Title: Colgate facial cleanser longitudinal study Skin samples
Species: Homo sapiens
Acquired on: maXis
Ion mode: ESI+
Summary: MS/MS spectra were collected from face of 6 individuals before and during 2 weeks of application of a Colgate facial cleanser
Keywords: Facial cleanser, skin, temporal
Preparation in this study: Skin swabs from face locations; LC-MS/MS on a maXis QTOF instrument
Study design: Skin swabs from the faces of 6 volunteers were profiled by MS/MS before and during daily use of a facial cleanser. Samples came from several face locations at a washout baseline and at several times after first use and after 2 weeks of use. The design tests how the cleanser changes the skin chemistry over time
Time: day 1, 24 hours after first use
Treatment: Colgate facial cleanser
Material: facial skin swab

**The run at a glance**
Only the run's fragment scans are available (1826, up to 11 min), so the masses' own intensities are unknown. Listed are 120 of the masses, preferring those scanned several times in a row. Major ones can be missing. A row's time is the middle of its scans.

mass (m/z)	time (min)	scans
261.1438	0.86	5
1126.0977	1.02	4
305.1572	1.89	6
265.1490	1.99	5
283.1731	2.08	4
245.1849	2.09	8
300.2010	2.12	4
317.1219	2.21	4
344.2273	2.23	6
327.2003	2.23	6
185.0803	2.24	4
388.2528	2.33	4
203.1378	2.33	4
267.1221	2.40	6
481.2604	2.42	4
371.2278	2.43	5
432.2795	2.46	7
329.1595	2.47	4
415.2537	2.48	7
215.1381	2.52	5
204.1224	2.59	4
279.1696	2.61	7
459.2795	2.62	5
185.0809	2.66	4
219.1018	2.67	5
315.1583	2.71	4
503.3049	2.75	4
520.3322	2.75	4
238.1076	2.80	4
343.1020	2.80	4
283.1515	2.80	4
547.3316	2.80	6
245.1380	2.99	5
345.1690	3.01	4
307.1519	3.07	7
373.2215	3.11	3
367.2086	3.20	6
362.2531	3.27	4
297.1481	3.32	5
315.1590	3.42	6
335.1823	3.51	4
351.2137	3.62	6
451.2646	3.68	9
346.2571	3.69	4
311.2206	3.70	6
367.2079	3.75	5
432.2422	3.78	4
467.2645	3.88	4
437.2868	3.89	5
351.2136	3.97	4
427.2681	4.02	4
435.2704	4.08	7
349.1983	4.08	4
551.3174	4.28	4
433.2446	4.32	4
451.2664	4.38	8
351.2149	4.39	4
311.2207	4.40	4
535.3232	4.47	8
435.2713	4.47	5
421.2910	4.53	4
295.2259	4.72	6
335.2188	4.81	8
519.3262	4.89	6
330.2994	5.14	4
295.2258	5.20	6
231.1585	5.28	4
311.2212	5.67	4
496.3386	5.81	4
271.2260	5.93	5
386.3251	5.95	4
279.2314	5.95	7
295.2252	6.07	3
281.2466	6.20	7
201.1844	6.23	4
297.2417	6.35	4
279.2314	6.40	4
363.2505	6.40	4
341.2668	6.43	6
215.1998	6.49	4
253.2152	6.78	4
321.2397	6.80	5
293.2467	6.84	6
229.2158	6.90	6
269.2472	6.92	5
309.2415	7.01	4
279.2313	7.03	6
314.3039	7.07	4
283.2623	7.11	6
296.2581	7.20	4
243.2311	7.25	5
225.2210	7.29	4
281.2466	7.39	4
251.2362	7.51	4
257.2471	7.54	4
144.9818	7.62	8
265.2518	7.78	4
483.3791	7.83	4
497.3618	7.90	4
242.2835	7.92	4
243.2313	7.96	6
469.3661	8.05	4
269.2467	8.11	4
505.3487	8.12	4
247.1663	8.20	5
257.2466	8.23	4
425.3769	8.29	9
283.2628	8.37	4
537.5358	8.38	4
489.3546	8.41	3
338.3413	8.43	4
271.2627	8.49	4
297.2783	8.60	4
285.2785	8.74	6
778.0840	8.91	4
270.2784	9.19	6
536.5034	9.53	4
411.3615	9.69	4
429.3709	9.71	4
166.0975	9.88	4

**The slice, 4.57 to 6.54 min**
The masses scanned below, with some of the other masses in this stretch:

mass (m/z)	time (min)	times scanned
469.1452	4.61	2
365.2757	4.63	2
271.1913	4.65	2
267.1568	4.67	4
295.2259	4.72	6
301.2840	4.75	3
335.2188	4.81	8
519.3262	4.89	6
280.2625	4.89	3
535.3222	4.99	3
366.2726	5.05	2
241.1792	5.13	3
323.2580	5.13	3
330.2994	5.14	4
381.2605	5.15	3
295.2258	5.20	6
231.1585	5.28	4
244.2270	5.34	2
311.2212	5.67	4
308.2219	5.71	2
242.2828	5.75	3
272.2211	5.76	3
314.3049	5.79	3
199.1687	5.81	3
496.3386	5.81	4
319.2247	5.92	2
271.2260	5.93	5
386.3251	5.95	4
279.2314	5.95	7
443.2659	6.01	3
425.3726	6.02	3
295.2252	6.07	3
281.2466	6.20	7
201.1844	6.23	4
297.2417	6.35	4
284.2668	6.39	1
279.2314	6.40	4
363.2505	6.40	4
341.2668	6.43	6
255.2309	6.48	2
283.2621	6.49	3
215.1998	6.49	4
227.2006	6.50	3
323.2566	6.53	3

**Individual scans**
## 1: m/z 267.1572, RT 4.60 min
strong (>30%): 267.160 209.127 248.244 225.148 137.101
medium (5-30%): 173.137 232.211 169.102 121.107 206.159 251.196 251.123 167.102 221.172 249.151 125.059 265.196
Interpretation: Tentative composition C15H23O4+. A better scan would help confirm this.

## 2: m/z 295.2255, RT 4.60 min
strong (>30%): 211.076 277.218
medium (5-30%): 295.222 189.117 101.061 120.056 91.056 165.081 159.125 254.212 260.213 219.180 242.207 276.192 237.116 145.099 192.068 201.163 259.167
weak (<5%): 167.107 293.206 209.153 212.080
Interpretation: Tentative composition C18H31O3+. A better scan would help confirm this.

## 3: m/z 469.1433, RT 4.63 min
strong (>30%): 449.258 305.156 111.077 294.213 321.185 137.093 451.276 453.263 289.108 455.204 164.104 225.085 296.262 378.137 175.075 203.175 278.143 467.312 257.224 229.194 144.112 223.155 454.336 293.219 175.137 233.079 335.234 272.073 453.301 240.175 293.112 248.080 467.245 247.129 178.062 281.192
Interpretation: Mass differences fit C6H8O6 to 293.112. Small ions: 144.112 C6H14N3O+.

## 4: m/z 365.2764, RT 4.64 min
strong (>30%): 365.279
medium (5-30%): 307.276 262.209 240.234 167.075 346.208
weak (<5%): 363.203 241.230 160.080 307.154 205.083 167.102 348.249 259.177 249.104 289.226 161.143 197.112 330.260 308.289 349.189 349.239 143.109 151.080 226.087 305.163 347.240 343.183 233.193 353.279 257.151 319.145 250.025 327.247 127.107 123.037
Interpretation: Lauramidopropyl betaine, CCCCCCCCCCCC(=O)NCCC[N+](C)(C)CC(=O)[O-] or a close isomer (C19H38N2O3, [M+Na]+).

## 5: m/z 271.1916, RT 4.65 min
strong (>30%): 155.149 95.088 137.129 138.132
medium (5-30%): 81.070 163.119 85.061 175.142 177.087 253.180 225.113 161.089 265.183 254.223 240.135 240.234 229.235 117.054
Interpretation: Mass differences fit H2O to 253.180. Small ions: 117.054 C5H9O3+, 81.070 C6H9+.

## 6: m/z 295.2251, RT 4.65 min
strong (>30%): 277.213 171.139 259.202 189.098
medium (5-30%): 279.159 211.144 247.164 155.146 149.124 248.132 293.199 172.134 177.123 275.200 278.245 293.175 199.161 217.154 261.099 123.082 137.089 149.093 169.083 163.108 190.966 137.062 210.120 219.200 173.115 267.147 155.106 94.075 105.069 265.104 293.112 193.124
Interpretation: Mass differences fit H2O to 277.213. Small ions: 171.139 C10H19O2+.

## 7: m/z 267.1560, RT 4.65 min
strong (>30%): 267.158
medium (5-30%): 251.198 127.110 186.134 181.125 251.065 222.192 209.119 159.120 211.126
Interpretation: Tentative composition C13H24NaO4+. A better scan would help confirm this.

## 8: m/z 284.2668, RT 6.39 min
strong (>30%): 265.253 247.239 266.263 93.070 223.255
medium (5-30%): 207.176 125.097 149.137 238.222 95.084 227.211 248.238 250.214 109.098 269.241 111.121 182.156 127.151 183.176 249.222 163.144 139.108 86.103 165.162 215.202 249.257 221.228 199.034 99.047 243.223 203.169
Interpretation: Unassigned.

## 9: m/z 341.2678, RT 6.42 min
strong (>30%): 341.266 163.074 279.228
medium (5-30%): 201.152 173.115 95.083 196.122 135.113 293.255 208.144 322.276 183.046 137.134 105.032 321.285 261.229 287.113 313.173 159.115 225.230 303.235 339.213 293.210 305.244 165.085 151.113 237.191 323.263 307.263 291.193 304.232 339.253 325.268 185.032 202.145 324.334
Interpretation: Tentative composition C20H37O4+.

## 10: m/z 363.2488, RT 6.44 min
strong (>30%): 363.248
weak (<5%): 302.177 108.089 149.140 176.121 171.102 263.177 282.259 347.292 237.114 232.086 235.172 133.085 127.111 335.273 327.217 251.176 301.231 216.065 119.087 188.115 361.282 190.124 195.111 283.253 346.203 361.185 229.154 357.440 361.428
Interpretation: Tentative composition C20H36NaO4+. A better scan would help confirm this.

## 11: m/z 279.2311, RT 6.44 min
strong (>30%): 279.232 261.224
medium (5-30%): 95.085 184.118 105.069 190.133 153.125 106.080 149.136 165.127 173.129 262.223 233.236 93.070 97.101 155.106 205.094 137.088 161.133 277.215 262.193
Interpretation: Composition C18H31O2+; not identified further.

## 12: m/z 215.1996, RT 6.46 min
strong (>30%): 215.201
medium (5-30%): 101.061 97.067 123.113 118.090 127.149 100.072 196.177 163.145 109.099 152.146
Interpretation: Tentative composition C13H27O2+.

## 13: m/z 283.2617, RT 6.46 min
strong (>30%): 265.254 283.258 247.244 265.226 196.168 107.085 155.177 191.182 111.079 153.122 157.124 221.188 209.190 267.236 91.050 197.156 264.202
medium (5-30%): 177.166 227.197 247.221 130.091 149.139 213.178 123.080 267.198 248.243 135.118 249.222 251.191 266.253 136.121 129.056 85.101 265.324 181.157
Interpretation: Small ions: 85.101 C6H13+.

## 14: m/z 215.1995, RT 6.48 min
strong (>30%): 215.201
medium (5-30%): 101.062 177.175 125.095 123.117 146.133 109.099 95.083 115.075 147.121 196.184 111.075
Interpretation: Composition C13H27O2+; not identified further. A better scan would help confirm this.

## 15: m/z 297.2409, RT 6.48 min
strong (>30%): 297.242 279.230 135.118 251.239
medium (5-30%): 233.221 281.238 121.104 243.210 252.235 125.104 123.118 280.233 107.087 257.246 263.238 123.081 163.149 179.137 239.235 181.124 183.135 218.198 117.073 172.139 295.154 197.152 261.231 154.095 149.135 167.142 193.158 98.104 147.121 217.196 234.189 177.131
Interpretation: Composition C18H33O3+; not identified further.

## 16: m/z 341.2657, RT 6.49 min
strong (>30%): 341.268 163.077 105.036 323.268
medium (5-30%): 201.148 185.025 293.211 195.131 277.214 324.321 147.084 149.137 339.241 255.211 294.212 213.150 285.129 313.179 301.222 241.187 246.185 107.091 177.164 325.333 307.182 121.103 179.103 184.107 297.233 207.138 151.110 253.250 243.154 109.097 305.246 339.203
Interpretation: Tentative composition C20H37O4+. A better scan would help confirm this. Much of the strong signal is not assigned to this ion.

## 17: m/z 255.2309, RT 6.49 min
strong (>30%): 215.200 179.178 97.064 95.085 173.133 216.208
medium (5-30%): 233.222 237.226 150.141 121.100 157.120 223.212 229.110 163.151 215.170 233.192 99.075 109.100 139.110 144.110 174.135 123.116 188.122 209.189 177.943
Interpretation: Ion C16H31O2+, likely [M+H]+ of C16H30O2; structure open.
Assigned peaks:
  95.085 = C7H11+
  97.064 = C6H9O+
  109.100 = C8H13+
  121.100 = C9H13+
  123.116 = C9H15+
  179.178 = C13H23+ (C3H8O2 lost)
  209.189 = C14H25O+ (C2H6O lost)
  215.200 = C13H27O2+ (C3H4 lost)

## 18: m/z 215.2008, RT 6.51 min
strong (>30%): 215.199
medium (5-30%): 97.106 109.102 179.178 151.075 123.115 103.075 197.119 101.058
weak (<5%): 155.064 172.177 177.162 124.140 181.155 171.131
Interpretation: Ion C13H27O2+, likely [M+H]+ of C13H26O2; structure open.

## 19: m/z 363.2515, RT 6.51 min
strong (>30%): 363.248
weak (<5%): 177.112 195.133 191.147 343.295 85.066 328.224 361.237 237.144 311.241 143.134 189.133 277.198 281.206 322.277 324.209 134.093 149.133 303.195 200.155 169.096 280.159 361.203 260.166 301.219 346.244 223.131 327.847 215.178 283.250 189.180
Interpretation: Tentative composition C20H36NaO4+. A better scan would help confirm this.

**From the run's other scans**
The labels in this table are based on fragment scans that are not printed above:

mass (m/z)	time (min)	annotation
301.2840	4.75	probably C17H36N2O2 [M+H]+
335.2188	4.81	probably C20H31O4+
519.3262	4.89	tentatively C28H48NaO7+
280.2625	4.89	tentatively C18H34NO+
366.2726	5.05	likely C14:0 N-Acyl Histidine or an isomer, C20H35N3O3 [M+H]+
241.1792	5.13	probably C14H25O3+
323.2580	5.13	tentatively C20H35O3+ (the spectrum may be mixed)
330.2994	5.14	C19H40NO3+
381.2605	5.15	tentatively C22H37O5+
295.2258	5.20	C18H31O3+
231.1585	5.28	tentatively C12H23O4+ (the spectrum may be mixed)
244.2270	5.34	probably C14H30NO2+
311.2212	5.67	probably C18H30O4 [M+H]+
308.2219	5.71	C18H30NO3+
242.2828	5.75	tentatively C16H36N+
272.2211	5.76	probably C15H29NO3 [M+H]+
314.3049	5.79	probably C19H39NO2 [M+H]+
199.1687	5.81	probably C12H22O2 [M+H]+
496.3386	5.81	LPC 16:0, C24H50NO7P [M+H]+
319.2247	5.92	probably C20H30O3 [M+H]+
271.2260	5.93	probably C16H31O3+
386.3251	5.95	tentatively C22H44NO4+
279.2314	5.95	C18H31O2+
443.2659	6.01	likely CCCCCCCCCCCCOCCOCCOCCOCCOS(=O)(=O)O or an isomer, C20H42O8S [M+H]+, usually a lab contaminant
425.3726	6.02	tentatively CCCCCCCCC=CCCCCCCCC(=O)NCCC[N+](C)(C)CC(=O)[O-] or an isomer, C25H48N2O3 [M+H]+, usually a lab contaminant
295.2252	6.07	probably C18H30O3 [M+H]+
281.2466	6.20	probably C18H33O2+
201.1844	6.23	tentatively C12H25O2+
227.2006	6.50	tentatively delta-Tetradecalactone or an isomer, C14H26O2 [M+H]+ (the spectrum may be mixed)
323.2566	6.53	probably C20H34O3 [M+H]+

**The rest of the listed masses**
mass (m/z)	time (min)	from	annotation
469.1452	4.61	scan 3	no label
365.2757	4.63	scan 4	likely Lauramidopropyl betaine or an isomer, C19H38N2O3 [M+Na]+, usually a lab contaminant
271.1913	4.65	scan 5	no label
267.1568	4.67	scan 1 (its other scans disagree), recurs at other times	tentatively C15H23O4+ (perhaps background, or a peak's tail)
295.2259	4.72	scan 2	tentatively C18H31O3+
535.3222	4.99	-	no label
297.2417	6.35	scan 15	probably C18H33O3+, in a PEG-type series, so probably a contaminant
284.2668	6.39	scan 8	no label
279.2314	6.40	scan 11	probably C18H31O2+
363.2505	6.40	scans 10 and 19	tentatively C20H36NaO4+
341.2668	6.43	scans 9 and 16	tentatively C20H37O4+, in a PEG-type series, so probably a contaminant
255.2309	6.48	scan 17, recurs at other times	probably C16H30O2 [M+H]+ (perhaps background, or a peak's tail)
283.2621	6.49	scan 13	no label
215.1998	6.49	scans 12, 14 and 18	probably C13H26O2 [M+H]+